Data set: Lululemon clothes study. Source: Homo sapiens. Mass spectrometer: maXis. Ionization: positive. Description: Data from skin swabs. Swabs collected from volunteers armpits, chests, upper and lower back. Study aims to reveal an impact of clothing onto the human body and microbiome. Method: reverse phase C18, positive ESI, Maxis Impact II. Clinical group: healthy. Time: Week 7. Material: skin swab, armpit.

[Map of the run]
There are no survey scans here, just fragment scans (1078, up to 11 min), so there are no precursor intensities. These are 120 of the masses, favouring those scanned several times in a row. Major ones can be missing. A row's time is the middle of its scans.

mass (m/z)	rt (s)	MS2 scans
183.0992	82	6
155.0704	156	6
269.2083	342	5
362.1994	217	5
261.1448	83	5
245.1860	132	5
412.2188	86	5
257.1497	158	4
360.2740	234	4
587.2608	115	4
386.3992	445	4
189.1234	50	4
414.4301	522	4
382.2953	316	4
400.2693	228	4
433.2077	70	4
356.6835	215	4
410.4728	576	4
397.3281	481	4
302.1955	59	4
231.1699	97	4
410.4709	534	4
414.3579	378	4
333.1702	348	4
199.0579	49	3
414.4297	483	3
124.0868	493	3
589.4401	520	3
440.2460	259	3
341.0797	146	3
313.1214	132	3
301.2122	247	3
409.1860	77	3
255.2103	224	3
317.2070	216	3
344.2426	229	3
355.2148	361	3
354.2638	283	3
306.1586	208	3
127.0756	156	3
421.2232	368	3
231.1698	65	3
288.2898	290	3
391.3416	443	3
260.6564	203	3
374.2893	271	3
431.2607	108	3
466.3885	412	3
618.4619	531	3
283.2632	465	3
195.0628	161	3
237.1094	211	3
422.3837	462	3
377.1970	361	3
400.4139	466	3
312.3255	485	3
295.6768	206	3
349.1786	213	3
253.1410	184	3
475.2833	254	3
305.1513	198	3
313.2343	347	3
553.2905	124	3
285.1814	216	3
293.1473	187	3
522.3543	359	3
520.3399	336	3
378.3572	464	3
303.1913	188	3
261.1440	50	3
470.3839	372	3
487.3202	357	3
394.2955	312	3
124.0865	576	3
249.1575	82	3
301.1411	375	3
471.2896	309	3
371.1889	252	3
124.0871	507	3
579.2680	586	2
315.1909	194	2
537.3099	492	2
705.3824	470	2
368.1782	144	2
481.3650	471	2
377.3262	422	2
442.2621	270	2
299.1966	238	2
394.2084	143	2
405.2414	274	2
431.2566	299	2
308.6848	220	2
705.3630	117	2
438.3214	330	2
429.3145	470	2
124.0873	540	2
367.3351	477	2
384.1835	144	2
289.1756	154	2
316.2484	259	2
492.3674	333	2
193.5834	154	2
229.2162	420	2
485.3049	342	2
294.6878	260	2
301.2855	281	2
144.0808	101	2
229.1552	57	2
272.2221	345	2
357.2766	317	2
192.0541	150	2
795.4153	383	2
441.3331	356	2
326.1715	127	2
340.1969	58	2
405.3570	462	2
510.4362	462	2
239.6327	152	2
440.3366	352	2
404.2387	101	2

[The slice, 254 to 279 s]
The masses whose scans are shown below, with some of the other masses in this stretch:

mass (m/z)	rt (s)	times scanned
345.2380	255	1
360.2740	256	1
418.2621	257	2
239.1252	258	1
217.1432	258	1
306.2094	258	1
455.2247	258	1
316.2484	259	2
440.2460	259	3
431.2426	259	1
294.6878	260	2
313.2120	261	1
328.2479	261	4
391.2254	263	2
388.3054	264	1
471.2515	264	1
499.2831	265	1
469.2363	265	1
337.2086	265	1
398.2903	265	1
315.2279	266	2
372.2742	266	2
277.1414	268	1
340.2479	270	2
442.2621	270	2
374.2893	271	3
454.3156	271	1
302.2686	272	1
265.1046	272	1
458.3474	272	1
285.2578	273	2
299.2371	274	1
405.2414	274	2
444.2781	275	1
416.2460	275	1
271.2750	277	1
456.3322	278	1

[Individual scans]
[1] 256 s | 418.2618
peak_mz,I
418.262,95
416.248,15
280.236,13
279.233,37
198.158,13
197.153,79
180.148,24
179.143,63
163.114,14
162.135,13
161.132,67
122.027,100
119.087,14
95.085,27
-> C21H40NO5S+; most likely C21H39NO5S as [M+H]+. No structure assigned.
Fragment ions: 95.085: C7H11+; 122.027: C3H8NO2S+; 161.132: C12H17+; 163.114: C8H19OS+; 179.143: C12H19O+; 197.153: C12H21O2+; 279.233: C18H31O2+; 418.262: precursor

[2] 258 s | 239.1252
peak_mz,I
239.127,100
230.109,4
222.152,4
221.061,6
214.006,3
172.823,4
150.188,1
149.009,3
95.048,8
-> Best ion formula, uncertain: C13H19O4+. This scan alone may not settle the call.

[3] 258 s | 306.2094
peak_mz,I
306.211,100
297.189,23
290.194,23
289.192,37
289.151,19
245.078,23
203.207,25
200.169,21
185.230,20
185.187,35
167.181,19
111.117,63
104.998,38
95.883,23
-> Fragments with one fitting formula: 167.181 C12H23+, 111.117 C8H15+. No formula scored well. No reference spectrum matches.

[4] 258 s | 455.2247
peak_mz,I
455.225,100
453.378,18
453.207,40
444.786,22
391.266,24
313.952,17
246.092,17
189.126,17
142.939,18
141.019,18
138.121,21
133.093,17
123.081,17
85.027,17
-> Best ion formula, uncertain: C21H36NaO9+. This ion alone may not settle the call. Some main peaks are unassigned, so the spectrum may be mixed.

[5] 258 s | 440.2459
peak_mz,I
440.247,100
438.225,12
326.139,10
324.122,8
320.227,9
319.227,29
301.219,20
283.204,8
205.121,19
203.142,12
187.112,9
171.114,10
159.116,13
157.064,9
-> Elutes with scan 1, and the two masses fit one molecule, C21H39NO5S, as [M+H]+ there and [M+Na]+ here. From this scan alone: Best ion formula, uncertain: C23H38NO5S+. This scan alone may not settle the call.
Structure candidates for C23H37NO5S [M+H]+, most likely first: 14,15-LTE4 (LMFA03020033), CCCCCC(O)C(C=CC=CC=CCC=CCCCC(=O)O)SCC(N)C(=O)O (22%); something else (78%)
Fragment ions: 157.064: C11H9O+; 159.116: C12H15+; 187.112: C13H15O+; 203.142: C14H19O+; 205.121: C13H17O2+; 283.204: C20H27O+; 320.227: C16H34NO3S+; 326.139: C16H24NO4S+; 440.247: precursor

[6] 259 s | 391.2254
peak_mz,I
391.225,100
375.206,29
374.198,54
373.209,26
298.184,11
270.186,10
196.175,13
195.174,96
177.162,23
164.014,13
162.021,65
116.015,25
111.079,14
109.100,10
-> Neutral losses: NH3 to 374.198. Ranked ion formulas (unconfirmed): C18H35N2O5S+ 0.35. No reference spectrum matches.

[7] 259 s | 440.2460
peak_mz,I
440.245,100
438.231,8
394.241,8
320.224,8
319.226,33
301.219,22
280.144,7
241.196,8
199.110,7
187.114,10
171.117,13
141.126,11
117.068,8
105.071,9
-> Appears at about the same time as scan 1, and together they fit one molecule, C21H39NO5S, as [M+H]+ there and [M+Na]+ here. Going by this scan only: Best ion formula, uncertain: C23H38NO5S+. This scan alone may not settle the call.
Structure candidates for C23H37NO5S [M+H]+, most likely first: 14,15-LTE4 (LMFA03020033), CCCCCC(O)C(C=CC=CC=CCC=CCCCC(=O)O)SCC(N)C(=O)O (22%); something else (78%)
Fragment ions: 105.071: C8H9+; 117.068: C9H9+; 141.126: C9H17O+; 171.117: C13H15+; 199.110: C14H15O+; 319.226: C20H31O3+; 394.241: C22H36NO3S+ loss of CH2O2; 440.245: precursor

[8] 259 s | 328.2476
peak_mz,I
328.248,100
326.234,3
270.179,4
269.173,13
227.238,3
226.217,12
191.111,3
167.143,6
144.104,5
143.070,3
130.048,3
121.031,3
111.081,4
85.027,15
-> Best ion formula, uncertain: C18H34NO4+.
Fragment ions: 85.027: C4H5O2+; 111.081: C7H11O+; 130.048: C5H8NO3+; 143.070: C7H11O3+; 167.143: C11H19O+; 226.217: C14H28NO+; 227.238: C15H31O+; 269.173: C15H25O4+ loss of C3H9N; 328.248: precursor

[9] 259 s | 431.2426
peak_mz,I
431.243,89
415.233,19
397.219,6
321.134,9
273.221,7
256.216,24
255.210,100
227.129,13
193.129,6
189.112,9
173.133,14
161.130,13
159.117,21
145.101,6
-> Neutral losses: C6H8O6 to 255.210. Ranked ion formulas (unconfirmed): C26H31N4O2+ 0.09. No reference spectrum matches.

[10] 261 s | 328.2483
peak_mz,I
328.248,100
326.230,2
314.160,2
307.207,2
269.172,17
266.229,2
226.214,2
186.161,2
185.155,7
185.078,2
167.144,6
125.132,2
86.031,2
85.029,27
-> Ion formula C18H34NO4+; adduct and structure open. Likely class: Fatty Acyls.
Fragment ions: 85.029: C4H5O2+; 125.132: C9H17+; 167.144: C11H19O+; 185.155: C11H21O2+; 226.214: C14H28NO+; 269.172: C15H25O4+ loss of C3H9N; 328.248: precursor

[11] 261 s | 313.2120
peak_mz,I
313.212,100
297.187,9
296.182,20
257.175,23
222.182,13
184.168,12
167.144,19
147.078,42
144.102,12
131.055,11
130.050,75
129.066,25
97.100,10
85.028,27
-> C16H29N2O4+; most likely C16H28N2O4 as [M+H]+. No structure assigned. Likely class: Carboxylic acids and derivatives.
Fragment ions: 85.028: C4H5O2+; 97.100: C7H13+; 129.066: C5H9N2O2+; 130.050: C5H8NO3+; 144.102: C7H14NO2+; 147.078: C5H11N2O3+; 167.144: C11H19O+; 184.168: C11H22NO+; 257.175: C14H25O4+ loss of C2H4N2; 296.182: C16H26NO4+ loss of NH3; 313.212: precursor

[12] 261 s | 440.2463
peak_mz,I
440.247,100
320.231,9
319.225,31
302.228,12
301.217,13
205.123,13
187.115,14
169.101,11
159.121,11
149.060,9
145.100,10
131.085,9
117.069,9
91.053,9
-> Elutes with scan 1, and the two masses fit one molecule, C21H39NO5S, as [M+H]+ there and [M+Na]+ here. From this scan alone: Best ion formula, uncertain: C23H38NO5S+. This scan alone may not settle the call.
Structure candidates for C23H37NO5S [M+H]+, most likely first: 14,15-LTE4 (LMFA03020033), CCCCCC(O)C(C=CC=CC=CCC=CCCCC(=O)O)SCC(N)C(=O)O (22%); something else (78%)
Fragment ions: 91.053: C7H7+; 117.069: C9H9+; 131.085: C10H11+; 145.100: C11H13+; 149.060: C9H9O2+; 159.121: C9H19S+; 169.101: C13H13+; 187.115: C10H19OS+; 205.123: C13H17O2+; 319.225: C20H31O3+; 440.247: precursor

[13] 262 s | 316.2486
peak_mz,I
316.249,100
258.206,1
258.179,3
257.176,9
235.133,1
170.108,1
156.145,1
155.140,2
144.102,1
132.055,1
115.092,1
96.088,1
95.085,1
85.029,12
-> [M+H]+ of CAR 10:0, C17H33NO4 (rule-based lipid annotation).
Fragment ions: 85.029: C4H5O2+; 95.085: C7H11+; 144.102: C7H14NO2+; 257.176: C14H25O4+ loss of C3H9N; 258.206: C14H28NO3+ loss of C3H6O; 316.249: precursor

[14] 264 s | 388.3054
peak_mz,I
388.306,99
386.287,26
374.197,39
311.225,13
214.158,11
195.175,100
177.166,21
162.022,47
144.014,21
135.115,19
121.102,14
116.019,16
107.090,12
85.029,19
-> Best ion formula, uncertain: C21H42NO5+.

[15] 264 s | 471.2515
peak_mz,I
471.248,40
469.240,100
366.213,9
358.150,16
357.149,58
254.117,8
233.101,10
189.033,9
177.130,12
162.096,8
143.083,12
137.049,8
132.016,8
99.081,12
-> No formula scored well. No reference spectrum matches.

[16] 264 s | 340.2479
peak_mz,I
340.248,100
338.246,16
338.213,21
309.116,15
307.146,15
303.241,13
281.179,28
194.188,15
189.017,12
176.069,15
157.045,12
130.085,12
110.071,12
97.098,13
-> Best ion formula, uncertain: C19H34NO4+. This scan alone may not settle the call.

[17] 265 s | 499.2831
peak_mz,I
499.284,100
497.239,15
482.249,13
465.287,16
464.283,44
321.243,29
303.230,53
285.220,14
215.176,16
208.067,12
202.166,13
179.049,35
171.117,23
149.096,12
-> [M+H]+ of C25H42N2O6S; a weak lead is Leukotriene D-3, CCCCCCCCC=CC=CC=CC(SCC(N)C(=O)NCC(=O)O)C(O)CCCC(=O)O or something close to it.
Fragment ions: 149.096: C10H13O+; 171.117: C13H15+; 215.176: C11H23N2O2+; 499.284: precursor

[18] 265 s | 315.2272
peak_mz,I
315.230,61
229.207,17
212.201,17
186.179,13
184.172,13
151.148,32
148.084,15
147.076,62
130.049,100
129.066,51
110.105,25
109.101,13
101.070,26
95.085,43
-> C16H31N2O4+; most likely C16H30N2O4 as [M+H]+. No structure assigned.
Structure candidates for C16H30N2O4 [M+H]+, most likely first: 5-amino-5-oxo-2-(undecanoylamino)pentanoic acid, CCCCCCCCCCC(=O)NC(CCC(N)=O)C(=O)O (38%); something else (62%)
Fragment ions: 95.085: C7H11+; 101.070: C4H9N2O+; 109.101: C8H13+; 129.066: C5H9N2O2+; 130.049: C5H8NO3+; 147.076: C5H11N2O3+; 151.148: C11H19+; 212.201: C13H26NO+; 315.230: precursor

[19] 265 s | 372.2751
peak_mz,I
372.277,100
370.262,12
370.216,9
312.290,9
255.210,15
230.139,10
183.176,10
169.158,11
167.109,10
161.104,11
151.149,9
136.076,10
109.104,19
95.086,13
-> Best ion formula, uncertain: C20H38NO5+. This spectrum alone may not be enough to confirm it.

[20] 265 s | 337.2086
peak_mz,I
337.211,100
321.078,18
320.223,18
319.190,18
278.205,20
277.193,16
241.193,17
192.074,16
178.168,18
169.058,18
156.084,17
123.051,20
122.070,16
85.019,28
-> Elutes with scan 18, and the two masses fit one molecule, C16H30N2O4, as [M+H]+ there and [M+Na]+ here. The ion is then C16H30N2NaO4+.

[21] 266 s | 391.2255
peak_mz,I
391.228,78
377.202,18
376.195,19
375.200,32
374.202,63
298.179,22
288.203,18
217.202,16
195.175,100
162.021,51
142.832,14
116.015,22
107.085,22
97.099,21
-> Neutral losses: NH3 to 374.202. No formula scored well. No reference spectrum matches.

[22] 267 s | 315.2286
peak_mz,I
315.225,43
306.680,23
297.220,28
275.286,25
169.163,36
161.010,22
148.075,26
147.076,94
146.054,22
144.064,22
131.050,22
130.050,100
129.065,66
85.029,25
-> Best ion formula, uncertain: C16H31N2O4+. Likely class: Carboxylic acids and derivatives.
Structure candidates for C16H30N2O4 [M+H]+, most likely first: 5-amino-5-oxo-2-(undecanoylamino)pentanoic acid, CCCCCCCCCCC(=O)NC(CCC(N)=O)C(=O)O (29%); something else (71%)
Fragment ions: 85.029: C4H5O2+; 129.065: C5H9N2O2+; 130.050: C5H8NO3+; 131.050: C9H7O+; 144.064: C6H10NO3+; 147.076: C5H11N2O3+; 148.075: C9H10NO+; 297.220: C16H29N2O3+ loss of H2O; 315.225: precursor

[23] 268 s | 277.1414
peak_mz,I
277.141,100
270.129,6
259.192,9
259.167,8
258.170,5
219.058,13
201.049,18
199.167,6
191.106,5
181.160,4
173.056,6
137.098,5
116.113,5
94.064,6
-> Best ion formula, uncertain: C14H22NaO4+. This ion alone may not settle the call.

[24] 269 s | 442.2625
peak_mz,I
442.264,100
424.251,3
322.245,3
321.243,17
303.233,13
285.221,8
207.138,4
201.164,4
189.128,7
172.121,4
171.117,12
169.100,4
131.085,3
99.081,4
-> C23H40NO5S+; most likely C23H39NO5S as [M+H]+. No structure assigned.
Fragment ions: 99.081: C6H11O+; 131.085: C10H11+; 169.100: C13H13+; 171.117: C13H15+; 189.128: C13H17O+; 201.164: C15H21+; 207.138: C13H19O2+; 424.251: C23H38NO4S+ loss of H2O; 442.264: precursor

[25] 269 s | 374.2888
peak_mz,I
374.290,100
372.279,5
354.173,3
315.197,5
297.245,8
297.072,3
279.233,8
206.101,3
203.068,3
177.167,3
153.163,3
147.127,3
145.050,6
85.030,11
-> Fragments with one fitting formula: 153.163 C11H21+, 85.030 C4H5O2+. Ranked ion formulas (unconfirmed): C20H40NO5+ 0.45. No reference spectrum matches.

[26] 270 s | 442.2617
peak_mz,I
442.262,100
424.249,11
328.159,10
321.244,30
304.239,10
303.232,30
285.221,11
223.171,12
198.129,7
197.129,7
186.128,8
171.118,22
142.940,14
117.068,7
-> Best ion formula, uncertain: C23H40NO5S+.
Structure candidates for C23H39NO5S [M+H]+, most likely first: Leukotriene E3, CCCCCCCCC=CC=CC=CC(SCC(N)C(=O)O)C(O)CCCC(=O)O (19%); CCCCCC=CCC=CC=CCCC(SCC(N)C(=O)O)C(O)CCCC(=O)O (3%); something else (78%)
Fragment ions: 171.118: C13H15+; 186.128: C13H16N+; 223.171: C14H23O2+; 285.221: C20H29O+; 328.159: C16H26NO4S+; 424.249: C23H38NO4S+ loss of H2O; 442.262: precursor

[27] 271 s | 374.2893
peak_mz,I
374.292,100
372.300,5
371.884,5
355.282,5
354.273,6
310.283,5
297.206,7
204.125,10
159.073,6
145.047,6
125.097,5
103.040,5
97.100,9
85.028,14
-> Lipid: CAR 13:0;O (C20H39NO5, [M+H]+).
Fragment ions: 85.028: C4H5O2+; 97.100: C7H13+; 103.040: C4H7O3+; 125.097: C8H13O+; 204.125: C9H18NO4+; 297.206: C17H29O4+; 374.292: precursor

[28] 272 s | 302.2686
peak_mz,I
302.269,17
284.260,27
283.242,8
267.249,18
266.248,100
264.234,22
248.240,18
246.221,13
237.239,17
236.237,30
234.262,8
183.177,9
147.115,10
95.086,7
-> Tentatively the lipid SPB 17:1;O3 (C17H35NO3, [M+H]+).
Fragment ions: 95.086: C7H11+; 147.115: C11H15+; 236.237: C16H30N+; 248.240: C17H30N+ loss of 3 H2O; 266.248: C17H32NO+ loss of 2 H2O; 284.260: C17H34NO2+ loss of H2O; 302.269: precursor

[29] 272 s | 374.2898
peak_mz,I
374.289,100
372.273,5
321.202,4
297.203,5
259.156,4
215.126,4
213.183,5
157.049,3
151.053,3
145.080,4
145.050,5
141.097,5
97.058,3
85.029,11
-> Lipid: CAR 13:0;O (C20H39NO5, [M+H]+).
Fragment ions: 85.029: C4H5O2+; 145.050: C6H9O4+; 157.049: C7H9O4+; 213.183: C13H25O2+; 215.126: C11H19O4+; 259.156: C13H23O5+; 297.203: C17H29O4+; 374.289: precursor

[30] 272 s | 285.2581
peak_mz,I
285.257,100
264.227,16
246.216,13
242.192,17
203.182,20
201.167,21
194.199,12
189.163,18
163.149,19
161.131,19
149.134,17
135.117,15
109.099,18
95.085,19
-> Best ion formula, uncertain: C21H33+.

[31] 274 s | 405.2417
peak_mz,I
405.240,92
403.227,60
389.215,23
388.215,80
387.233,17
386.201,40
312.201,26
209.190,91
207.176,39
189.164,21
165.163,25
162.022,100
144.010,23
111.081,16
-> Neutral losses: NH3 to 388.215, H2O to 387.233. Ranked ion formulas (unconfirmed): C19H37N2O5S+ 0.63. Top candidate: [M+H]+ of C19H36N2O5S. Under C19H37N2O5S+: assigned ions: 389.215 C18H33N2O5S+, 388.215 C19H34NO5S+, 387.233 C19H35N2O4S+, 312.201 C17H30NO2S+, 209.190 C14H25O+, 207.176 C14H23O+, 189.164 C14H21+, 165.163 C12H21+, 162.022 C5H8NO3S+, 111.081 C7H11O+. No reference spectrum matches.

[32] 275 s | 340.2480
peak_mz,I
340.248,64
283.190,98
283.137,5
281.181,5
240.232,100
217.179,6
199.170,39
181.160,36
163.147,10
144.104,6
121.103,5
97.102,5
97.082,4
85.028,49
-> Best ion formula, uncertain: C19H34NO4+.
Fragment ions: 85.028: C4H5O2+; 97.102: C7H13+; 163.147: C12H19+; 181.160: C12H21O+; 199.170: C12H23O2+; 217.179: C12H25O3+; 240.232: C15H30NO+; 283.190: C16H27O4+ loss of C3H7N; 340.248: precursor

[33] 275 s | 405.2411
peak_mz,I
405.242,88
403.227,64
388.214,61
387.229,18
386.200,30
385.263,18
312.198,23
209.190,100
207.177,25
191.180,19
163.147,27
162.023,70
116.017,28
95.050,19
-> Neutral losses: NH3 to 388.214, H2O to 387.229. Ranked ion formulas (unconfirmed): C19H37N2O5S+ 0.53. Top candidate: [M+H]+ of C19H36N2O5S. Under C19H37N2O5S+: fragment formulas: 388.214 C19H34NO5S+, 387.229 C19H35N2O4S+, 312.198 C17H30NO2S+, 209.190 C14H25O+, 191.180 C14H23+, 163.147 C12H19+, 162.023 C5H8NO3S+, 116.017 C4H6NOS+, 95.050 C6H7O+. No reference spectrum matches.

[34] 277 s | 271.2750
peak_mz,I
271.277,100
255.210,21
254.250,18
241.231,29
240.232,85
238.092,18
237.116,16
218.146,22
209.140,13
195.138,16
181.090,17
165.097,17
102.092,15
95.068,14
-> Best ion formula, uncertain: C16H35N2O+. This scan alone may not settle the call. Some main peaks are unassigned, so the spectrum may be mixed.

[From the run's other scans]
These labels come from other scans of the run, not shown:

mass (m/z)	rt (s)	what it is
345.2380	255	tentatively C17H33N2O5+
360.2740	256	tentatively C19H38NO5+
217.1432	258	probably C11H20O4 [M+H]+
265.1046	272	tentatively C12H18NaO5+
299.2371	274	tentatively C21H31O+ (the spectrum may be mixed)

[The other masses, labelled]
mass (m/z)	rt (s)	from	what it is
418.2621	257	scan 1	probably C21H39NO5S [M+H]+
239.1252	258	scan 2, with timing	tentatively C13H19O4+, though it may just be [M+Na]+ of the molecule that gives 217.1432 (C11H20O4)
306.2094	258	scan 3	unknown
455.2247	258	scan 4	tentatively C21H36NaO9+ (the spectrum may be mixed)
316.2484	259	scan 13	CAR 10:0, C17H33NO4 [M+H]+
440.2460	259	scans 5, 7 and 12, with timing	tentatively C23H38NO5S+, though it may just be [M+Na]+ of the molecule that gives 418.2621 (C21H39NO5S)
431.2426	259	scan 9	unknown
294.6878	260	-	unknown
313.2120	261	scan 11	probably C16H28N2O4 [M+H]+
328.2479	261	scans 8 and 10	tentatively C18H34NO4+
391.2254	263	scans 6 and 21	unknown
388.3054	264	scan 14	tentatively C21H42NO5+
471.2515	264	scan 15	unknown
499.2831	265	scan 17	tentatively Leukotriene D-3 or an isomer, C25H42N2O6S [M+H]+
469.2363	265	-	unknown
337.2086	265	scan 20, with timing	probably [M+Na]+ of the molecule that gives 315.2279 (C16H30N2O4)
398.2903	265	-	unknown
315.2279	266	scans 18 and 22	probably C16H30N2O4 [M+H]+
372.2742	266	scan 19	tentatively C20H38NO5+
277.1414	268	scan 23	tentatively C14H22NaO4+
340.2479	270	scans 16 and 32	tentatively C19H34NO4+
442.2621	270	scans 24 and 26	probably C23H39NO5S [M+H]+
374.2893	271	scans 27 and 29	CAR 13:0;O, C20H39NO5 [M+H]+
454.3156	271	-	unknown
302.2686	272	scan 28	tentatively SPB 17:1;O3, C17H35NO3 [M+H]+
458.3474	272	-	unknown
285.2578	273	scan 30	tentatively C21H33+
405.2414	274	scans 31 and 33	unknown
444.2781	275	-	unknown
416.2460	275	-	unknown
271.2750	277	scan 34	tentatively C16H35N2O+ (the spectrum may be mixed)
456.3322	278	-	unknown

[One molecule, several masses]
- At 266 s, 2 masses probably come from one molecule, C16H30N2O4: 315.2279 [M+H]+ and 337.2086 [M+Na]+.